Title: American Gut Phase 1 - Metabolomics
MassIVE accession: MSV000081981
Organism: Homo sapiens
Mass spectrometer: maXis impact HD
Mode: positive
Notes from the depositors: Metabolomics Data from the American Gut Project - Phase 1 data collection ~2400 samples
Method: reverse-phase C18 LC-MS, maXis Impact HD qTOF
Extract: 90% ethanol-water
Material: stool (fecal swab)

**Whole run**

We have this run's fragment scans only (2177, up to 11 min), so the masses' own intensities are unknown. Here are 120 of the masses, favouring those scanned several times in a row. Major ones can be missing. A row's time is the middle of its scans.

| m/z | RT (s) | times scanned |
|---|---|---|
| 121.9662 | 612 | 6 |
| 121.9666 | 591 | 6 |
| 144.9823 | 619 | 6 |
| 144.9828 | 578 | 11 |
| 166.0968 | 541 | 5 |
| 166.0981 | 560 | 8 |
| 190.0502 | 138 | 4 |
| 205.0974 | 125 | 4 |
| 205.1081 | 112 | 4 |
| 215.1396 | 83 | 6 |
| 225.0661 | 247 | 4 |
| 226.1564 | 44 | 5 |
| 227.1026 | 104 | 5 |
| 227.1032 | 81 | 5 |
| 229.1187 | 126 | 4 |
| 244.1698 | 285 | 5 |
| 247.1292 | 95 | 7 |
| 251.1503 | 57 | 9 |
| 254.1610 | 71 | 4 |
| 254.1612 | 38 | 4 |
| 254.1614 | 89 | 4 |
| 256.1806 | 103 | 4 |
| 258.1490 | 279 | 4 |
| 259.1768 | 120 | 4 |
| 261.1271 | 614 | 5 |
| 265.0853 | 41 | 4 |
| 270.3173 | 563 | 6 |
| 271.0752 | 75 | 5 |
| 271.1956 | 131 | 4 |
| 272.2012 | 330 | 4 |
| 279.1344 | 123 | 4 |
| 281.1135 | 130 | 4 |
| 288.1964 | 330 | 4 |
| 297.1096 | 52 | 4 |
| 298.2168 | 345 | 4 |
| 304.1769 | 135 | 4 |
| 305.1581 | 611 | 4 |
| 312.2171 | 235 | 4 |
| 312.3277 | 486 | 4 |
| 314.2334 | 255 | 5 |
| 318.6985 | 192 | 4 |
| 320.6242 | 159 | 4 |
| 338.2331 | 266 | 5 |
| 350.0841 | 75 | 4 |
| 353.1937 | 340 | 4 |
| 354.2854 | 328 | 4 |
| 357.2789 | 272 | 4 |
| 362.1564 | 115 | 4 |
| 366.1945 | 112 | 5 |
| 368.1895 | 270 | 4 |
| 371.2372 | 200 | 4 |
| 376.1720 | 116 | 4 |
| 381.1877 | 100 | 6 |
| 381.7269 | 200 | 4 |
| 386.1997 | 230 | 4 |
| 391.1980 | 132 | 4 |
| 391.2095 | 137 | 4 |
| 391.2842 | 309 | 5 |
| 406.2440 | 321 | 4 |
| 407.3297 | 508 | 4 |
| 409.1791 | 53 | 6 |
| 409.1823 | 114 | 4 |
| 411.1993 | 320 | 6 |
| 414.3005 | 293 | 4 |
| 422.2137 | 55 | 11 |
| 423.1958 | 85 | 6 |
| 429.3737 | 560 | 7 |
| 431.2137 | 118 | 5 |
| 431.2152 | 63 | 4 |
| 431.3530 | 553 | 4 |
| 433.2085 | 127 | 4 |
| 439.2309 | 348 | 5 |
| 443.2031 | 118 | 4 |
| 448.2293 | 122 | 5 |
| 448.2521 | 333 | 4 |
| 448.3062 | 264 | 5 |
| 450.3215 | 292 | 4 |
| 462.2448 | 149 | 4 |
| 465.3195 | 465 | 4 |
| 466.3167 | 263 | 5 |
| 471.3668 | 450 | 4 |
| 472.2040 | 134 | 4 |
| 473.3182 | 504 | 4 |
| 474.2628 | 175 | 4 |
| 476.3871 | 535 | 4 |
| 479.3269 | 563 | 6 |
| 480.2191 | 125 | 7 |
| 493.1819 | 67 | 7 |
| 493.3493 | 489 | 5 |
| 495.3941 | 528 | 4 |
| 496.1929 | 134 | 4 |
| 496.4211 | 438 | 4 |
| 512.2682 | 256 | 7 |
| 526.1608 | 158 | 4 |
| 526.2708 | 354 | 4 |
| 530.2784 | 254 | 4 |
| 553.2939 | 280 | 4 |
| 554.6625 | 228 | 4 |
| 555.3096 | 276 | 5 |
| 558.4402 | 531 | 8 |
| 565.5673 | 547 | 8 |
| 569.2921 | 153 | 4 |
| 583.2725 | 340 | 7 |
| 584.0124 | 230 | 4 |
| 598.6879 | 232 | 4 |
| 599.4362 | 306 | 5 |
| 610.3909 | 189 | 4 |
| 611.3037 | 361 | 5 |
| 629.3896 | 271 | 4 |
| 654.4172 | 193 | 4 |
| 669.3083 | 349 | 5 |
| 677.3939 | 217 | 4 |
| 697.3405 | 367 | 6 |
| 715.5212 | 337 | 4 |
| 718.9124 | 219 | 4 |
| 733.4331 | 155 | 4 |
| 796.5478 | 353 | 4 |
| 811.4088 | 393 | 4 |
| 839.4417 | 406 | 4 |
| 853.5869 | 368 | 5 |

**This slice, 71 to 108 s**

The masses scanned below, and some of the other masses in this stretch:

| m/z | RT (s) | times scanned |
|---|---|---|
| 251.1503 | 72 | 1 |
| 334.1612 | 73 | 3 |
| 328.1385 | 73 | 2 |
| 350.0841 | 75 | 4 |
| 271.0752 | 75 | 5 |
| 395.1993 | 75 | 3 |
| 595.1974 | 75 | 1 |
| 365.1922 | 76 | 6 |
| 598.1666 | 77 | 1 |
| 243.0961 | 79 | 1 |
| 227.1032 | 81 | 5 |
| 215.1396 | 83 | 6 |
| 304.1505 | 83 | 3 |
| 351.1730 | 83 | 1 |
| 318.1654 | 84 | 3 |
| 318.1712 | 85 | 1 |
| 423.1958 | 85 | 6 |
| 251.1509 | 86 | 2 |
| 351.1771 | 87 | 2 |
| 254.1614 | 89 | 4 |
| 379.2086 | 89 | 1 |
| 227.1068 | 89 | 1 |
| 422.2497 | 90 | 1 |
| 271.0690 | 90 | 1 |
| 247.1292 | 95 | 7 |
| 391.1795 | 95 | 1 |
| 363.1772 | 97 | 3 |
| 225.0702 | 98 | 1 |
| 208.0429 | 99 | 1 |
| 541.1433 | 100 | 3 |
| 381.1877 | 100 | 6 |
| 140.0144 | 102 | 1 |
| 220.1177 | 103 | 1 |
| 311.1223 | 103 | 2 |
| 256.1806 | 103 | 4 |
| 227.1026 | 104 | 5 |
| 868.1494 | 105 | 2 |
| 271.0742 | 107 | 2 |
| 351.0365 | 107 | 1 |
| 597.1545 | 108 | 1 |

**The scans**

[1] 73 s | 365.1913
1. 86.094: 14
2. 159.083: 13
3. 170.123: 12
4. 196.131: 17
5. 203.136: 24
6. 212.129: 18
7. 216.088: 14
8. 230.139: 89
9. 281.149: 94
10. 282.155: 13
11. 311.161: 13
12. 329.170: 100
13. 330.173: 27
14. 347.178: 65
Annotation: Losses from the precursor: 2 H2O to 329.170, 3 H2O to 311.161. Fragment formulas: 329.170 C15H25N2O6+, 311.161 C15H23N2O5+, 230.139 C11H20NO4+, 216.088 C9H14NO5+, 212.129 C11H18NO3+. Best ion formula, uncertain: C15H29N2O8+.

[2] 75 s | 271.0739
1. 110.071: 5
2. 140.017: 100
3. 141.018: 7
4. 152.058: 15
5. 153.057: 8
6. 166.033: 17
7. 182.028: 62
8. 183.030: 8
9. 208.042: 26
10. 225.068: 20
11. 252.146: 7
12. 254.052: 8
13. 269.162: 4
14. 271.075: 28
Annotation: Losses from the precursor: CH2O2 to 225.068. Assigned product ions: 208.042 C10H10NO2S+, 182.028 C8H8NO2S+, 166.033 C8H8NOS+, 140.017 C6H6NOS+. [M+H]+ of C11H14N2O4S, probably 3-(Cystein-S-yl)paracetamol, CC(=O)Nc1ccc(O)c(SCC(N)C(=O)O)c1. Estimated probability 0.74.
Possible structures for C11H14N2O4S [M+H]+ (probability):
3-(Cystein-S-yl)paracetamol, CC(=O)Nc1ccc(O)c(SCC(N)C(=O)O)c1 0.74
none of these 0.26

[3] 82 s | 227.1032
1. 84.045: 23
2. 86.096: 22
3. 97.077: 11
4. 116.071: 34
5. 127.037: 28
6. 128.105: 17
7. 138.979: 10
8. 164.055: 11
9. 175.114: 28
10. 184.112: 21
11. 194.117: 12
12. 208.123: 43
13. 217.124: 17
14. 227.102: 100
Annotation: Best ion formula, uncertain: C10H15N2O4+. This scan alone may not settle the call.

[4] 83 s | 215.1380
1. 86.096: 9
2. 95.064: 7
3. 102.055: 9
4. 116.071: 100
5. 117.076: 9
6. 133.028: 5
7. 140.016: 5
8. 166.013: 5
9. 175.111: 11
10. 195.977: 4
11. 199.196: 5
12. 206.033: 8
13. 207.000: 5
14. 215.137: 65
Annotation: By mass alone: 116.071 C5H10NO2+, 102.055 C4H8NO2+, 86.096 C5H12N+.

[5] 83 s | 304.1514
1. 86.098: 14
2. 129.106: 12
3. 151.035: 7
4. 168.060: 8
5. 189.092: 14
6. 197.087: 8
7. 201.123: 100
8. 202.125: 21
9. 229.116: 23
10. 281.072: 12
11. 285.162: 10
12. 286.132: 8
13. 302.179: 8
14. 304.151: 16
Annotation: Best ion formula, uncertain: C12H22N3O6+. This scan alone may not settle the call. Estimated probability 0.80.
Possible structures for C12H21N3O6 [M+H]+ (probability):
gamma-Glu-Val-Gly, CC(C)C(NC(=O)CCC(N)C(=O)O)C(=O)NCC(=O)O 0.10
Asp-Ile-Gly, CCC(C)C(NC(=O)C(N)CC(=O)O)C(=O)NCC(=O)O 0.06
Asp-Leu-Gly, CC(C)CC(NC(=O)C(N)CC(=O)O)C(=O)NCC(=O)O 0.04
Glu-Val-Gly, CC(C)C(NC(=O)C(N)CCC(=O)O)C(=O)NCC(=O)O 0.03
none of these 0.77

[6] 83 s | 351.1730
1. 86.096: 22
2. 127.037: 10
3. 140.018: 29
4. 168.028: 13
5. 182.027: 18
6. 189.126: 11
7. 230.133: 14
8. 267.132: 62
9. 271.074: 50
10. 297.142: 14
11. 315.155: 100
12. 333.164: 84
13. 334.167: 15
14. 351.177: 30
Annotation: Losses from the precursor: H2O to 333.164, 3 H2O to 297.142. By mass alone: 86.096 C5H12N+. Often a marker: 86.096 (leucine or isoleucine immonium); isomers are possible.

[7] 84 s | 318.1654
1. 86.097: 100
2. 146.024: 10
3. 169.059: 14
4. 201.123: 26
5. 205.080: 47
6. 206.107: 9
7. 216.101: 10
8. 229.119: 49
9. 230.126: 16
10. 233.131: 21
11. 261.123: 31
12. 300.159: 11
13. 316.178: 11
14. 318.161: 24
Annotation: By mass alone: 86.097 C5H12N+. Often a marker: 86.097 (leucine or isoleucine immonium); isomers are possible.

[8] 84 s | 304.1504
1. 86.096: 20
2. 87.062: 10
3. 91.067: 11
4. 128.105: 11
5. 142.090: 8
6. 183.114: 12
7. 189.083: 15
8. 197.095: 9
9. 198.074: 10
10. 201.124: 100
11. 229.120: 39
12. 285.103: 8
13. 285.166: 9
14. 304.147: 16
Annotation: Losses from the precursor: C2H5NO2 to 229.120. Assigned ions: 201.124 C9H17N2O3+, 86.096 C5H12N+. Best ion formula, uncertain: C12H22N3O6+. Estimated probability 0.81.
Possible structures for C12H21N3O6 [M+H]+ (probability):
gamma-Glu-Val-Gly, CC(C)C(NC(=O)CCC(N)C(=O)O)C(=O)NCC(=O)O 0.14
Asp-Ile-Gly, CCC(C)C(NC(=O)C(N)CC(=O)O)C(=O)NCC(=O)O 0.09
Asp-Leu-Gly, CC(C)CC(NC(=O)C(N)CC(=O)O)C(=O)NCC(=O)O 0.06
Glu-Val-Gly, CC(C)C(NC(=O)C(N)CCC(=O)O)C(=O)NCC(=O)O 0.05
none of these 0.66

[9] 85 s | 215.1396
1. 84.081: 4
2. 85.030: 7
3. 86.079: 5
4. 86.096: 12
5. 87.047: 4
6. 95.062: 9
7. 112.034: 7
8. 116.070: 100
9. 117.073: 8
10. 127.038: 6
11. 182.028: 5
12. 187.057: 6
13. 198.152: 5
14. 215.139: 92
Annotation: Losses from the precursor: C5H7NO3 to 86.096. Best ion formula, uncertain: C10H19N2O3+. This scan alone may not settle the call.

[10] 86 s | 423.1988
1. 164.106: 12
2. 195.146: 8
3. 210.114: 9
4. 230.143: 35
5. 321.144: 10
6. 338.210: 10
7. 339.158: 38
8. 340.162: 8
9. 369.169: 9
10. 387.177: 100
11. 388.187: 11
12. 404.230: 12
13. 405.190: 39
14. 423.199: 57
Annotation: Losses from the precursor: H2O to 405.190. Best ion formula, uncertain: C20H32NaO8+.

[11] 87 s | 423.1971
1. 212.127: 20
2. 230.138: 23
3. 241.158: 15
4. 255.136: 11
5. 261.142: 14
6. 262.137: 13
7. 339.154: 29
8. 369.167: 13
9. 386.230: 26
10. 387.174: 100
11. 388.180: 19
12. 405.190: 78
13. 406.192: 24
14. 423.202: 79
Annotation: Losses from the precursor: 3 H2O to 369.167.

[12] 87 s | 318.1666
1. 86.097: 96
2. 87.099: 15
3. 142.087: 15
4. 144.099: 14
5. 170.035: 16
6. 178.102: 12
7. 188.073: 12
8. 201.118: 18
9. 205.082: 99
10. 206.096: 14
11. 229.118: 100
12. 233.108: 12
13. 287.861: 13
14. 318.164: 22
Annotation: Peaks explained: 229.118 C10H17N2O4+, 205.082 C7H13N2O5+, 142.087 C7H12NO2+, 86.097 C5H12N+. Best ion formula, uncertain: C13H24N3O6+. Estimated probability 0.57.
Possible structures for C13H23N3O6 [M+H]+ (probability):
Leu-Asp-Ala, CC(C)CC(N)C(=O)NC(CC(=O)O)C(=O)NC(C)C(=O)O 0.20
Ile-Asp-Ala, CCC(C)C(N)C(=O)NC(CC(=O)O)C(=O)NC(C)C(=O)O 0.08
COC(=O)CNC(=O)C(CC(=O)O)NC(=O)C(N)CC(C)C (in silico) 0.03
none of these 0.69

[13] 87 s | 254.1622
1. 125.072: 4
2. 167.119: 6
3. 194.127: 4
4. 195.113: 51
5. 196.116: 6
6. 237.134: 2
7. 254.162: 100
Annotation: Assigned product ions: 195.113 C10H15N2O2+, 167.119 C9H15N2O+. Tentatively Verpacamide A, NC(N)=NCCCC1NC(=O)C2CCCN2C1=O or a related isomer (C11H19N5O2, [M+H]+). Estimated probability 0.59.

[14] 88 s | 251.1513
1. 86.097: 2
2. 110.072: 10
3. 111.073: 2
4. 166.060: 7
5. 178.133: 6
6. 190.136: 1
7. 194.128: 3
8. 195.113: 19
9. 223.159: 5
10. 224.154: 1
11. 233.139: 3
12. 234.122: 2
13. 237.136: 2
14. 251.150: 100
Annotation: Best ion formula, uncertain: C12H19N4O2+. This scan alone may not settle the call. Estimated probability 0.69.
Possible structures for C12H18N4O2 [M+H]+ (probability):
Cyclo(histidyl-leucyl), CC(C)CC1NC(=O)C(Cc2cnc[nH]2)NC1=O 0.27
none of these 0.73

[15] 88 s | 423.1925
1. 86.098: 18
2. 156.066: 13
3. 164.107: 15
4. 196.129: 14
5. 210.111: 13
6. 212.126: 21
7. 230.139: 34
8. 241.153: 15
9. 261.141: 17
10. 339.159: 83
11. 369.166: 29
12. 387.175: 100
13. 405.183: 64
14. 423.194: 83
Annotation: Losses from the precursor: H2O to 405.183, C6H10O5 to 261.141. By mass alone: 164.107 C10H14NO+, 156.066 C7H10NO3+.

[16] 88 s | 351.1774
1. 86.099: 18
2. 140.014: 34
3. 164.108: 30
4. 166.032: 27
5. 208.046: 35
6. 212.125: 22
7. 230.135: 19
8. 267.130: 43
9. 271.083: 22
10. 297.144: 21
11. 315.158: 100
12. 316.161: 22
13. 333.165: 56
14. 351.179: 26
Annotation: Losses from the precursor: 2 H2O to 315.158.

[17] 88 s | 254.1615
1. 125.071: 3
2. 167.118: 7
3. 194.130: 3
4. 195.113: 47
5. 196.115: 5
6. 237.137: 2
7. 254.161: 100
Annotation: Fragment formulas: 195.113 C10H15N2O2+, 167.118 C9H15N2O+, 125.071 C6H9N2O+. Tentatively Verpacamide A, NC(N)=NCCCC1NC(=O)C2CCCN2C1=O or a related isomer (C11H19N5O2, [M+H]+). Estimated probability 0.59.

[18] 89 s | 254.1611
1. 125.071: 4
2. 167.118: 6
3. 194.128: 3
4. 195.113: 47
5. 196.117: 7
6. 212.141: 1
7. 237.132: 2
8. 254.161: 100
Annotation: Assigned ions: 195.113 C10H15N2O2+, 167.118 C9H15N2O+, 125.071 C6H9N2O+. Tentatively Verpacamide A, NC(N)=NCCCC1NC(=O)C2CCCN2C1=O or a related isomer (C11H19N5O2, [M+H]+). Estimated probability 0.59.

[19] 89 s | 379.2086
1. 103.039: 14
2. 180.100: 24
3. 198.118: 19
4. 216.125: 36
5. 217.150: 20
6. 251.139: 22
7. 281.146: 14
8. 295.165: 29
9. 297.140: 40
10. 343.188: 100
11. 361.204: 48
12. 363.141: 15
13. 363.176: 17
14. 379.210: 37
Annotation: Losses from the precursor: 2 H2O to 343.188. By mass alone: 103.039 C4H7O3+.

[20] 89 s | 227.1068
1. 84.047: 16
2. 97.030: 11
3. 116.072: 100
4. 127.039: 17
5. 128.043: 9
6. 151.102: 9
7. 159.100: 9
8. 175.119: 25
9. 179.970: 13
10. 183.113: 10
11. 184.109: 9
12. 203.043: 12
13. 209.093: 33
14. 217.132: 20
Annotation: Unknown.

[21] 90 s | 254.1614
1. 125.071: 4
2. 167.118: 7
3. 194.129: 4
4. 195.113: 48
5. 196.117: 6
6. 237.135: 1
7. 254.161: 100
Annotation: Assigned product ions: 195.113 C10H15N2O2+, 194.129 C10H16N3O+, 167.118 C9H15N2O+. Tentatively Verpacamide A, NC(N)=NCCCC1NC(=O)C2CCCN2C1=O or a related isomer (C11H19N5O2, [M+H]+). Estimated probability 0.59. Class: Carboxylic acids and derivatives.

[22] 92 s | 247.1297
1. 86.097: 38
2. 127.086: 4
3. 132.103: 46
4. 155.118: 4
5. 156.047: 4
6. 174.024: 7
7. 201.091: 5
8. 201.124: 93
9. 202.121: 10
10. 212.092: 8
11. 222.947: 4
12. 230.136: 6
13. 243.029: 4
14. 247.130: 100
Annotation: Losses from the precursor: CH2O2 to 201.124. By mass alone: 132.103 C6H14NO2+, 86.097 C5H12N+. Often a marker: 86.097 (leucine or isoleucine immonium); isomers are possible. Candidate ion formulas, none certain: C10H19N2O5+, score 0.40. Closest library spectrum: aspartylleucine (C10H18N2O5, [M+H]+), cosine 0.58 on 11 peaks; too weak to name it.

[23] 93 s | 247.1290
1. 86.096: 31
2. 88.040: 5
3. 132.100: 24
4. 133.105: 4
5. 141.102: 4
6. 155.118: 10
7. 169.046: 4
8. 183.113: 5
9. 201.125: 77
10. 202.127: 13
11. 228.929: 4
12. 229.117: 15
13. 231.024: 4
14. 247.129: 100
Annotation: The ion is C10H19N2O5+. This scan alone may not settle the call.

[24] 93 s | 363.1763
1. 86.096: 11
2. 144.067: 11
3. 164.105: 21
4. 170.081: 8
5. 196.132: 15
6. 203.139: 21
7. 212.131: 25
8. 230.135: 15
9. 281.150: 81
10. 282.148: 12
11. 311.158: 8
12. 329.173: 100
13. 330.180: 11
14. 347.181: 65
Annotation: Best ion formula, uncertain: C15H27N2O8+. Another ion of the same compound would help confirm this.

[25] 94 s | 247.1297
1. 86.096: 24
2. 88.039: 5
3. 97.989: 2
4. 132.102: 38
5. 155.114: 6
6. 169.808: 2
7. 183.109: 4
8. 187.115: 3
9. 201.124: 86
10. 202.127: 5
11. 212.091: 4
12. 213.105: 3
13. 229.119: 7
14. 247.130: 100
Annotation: Assigned product ions: 201.124 C9H17N2O3+, 132.102 C6H14NO2+. C10H19N2O5+; most likely C10H18N2O5 as [M+H]+. No structure assigned. Estimated probability 0.95.
Possible structures for C10H18N2O5 [M+H]+ (probability):
beta-Aspartylleucine, CC(C)CC(NC(=O)CC(N)C(=O)O)C(=O)O 0.17
beta-Asp-Ile, CCC(C)C(NC(=O)CC(N)C(=O)O)C(=O)O 0.11
Asp-Ile, CCC(C)C(NC(=O)C(N)CC(=O)O)C(=O)O 0.06
aspartylleucine, CC(C)CC(NC(=O)C(N)CC(=O)O)C(=O)O 0.04
none of these 0.62

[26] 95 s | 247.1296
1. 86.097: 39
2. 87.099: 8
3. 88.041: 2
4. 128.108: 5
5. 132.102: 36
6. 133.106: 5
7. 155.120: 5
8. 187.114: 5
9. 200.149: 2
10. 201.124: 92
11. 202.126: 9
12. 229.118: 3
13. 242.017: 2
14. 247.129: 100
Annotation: Assigned ions: 201.124 C9H17N2O3+, 86.097 C5H12N+. C10H19N2O5+; most likely C10H18N2O5 as [M+H]+. No structure assigned. Estimated probability 0.95.
Possible structures for C10H18N2O5 [M+H]+ (probability):
beta-Aspartylleucine, CC(C)CC(NC(=O)CC(N)C(=O)O)C(=O)O 0.17
beta-Asp-Ile, CCC(C)C(NC(=O)CC(N)C(=O)O)C(=O)O 0.11
Asp-Ile, CCC(C)C(NC(=O)C(N)CC(=O)O)C(=O)O 0.06
aspartylleucine, CC(C)CC(NC(=O)C(N)CC(=O)O)C(=O)O 0.04
none of these 0.62

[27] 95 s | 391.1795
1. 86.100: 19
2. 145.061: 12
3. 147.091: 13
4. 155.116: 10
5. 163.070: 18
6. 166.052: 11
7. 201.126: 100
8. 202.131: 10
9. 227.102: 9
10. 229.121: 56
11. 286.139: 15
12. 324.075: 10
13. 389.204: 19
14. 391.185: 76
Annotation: By mass alone: 145.061 C5H9N2O3+.

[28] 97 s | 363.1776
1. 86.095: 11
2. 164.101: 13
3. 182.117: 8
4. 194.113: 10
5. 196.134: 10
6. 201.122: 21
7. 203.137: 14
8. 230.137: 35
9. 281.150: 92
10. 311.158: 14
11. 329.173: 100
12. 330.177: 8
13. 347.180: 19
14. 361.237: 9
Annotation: No confident match or formula.

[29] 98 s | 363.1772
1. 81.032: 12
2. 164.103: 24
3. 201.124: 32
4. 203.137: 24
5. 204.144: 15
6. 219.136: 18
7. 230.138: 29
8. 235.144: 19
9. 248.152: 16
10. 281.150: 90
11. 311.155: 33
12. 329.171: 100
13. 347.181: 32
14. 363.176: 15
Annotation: Losses from the precursor: C6H10O5 to 201.124. Best ion formula, uncertain: C15H27N2O8+. Another ion of the same compound would help confirm this.

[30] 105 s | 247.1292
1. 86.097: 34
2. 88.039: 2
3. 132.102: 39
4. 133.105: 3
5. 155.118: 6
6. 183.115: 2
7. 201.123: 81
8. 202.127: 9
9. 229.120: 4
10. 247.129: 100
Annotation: Fragments: 201.123 C9H17N2O3+, 155.118 C8H15N2O+, 132.102 C6H14NO2+, 86.097 C5H12N+. The ion is C10H19N2O5+. Estimated probability 1.00.

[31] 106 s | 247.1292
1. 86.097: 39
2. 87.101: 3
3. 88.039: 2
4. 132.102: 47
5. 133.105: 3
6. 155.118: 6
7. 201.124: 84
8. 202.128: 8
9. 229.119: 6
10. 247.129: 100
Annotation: Assigned product ions: 201.124 C9H17N2O3+, 155.118 C8H15N2O+, 132.102 C6H14NO2+, 86.097 C5H12N+. The ion is C10H19N2O5+. Estimated probability 1.00.

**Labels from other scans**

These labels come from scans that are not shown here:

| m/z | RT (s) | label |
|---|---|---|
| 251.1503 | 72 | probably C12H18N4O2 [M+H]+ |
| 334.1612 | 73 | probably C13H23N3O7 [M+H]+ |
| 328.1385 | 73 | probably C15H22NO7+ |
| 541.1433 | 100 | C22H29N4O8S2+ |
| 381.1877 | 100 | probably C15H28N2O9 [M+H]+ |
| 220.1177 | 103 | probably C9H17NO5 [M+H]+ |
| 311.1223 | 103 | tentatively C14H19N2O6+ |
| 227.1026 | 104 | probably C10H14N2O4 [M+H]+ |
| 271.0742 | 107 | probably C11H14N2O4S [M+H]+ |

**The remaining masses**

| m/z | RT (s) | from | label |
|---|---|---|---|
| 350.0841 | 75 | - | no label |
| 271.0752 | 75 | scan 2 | likely 3-(Cystein-S-yl)paracetamol, C11H14N2O4S [M+H]+ |
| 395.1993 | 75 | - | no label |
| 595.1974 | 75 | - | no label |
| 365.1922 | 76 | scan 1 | tentatively C15H29N2O8+ |
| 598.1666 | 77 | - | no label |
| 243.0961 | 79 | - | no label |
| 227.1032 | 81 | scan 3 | tentatively C10H15N2O4+ |
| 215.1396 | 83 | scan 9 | tentatively C10H19N2O3+ |
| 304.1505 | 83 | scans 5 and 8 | tentatively C12H22N3O6+ |
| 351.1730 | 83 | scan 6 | no label |
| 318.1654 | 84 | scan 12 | tentatively C13H24N3O6+ |
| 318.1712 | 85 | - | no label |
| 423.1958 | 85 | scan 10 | tentatively C20H32NaO8+ |
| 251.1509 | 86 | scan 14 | tentatively C12H19N4O2+ |
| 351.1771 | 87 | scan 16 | no label |
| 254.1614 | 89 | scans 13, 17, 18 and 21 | tentatively Verpacamide A or an isomer, C11H19N5O2 [M+H]+ |
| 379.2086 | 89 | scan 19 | no label |
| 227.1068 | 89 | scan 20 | no label |
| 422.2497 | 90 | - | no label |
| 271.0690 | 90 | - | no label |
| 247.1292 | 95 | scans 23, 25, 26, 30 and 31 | probably C10H18N2O5 [M+H]+ |
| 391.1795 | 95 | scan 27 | no label |
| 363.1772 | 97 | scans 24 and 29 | tentatively C15H27N2O8+ |
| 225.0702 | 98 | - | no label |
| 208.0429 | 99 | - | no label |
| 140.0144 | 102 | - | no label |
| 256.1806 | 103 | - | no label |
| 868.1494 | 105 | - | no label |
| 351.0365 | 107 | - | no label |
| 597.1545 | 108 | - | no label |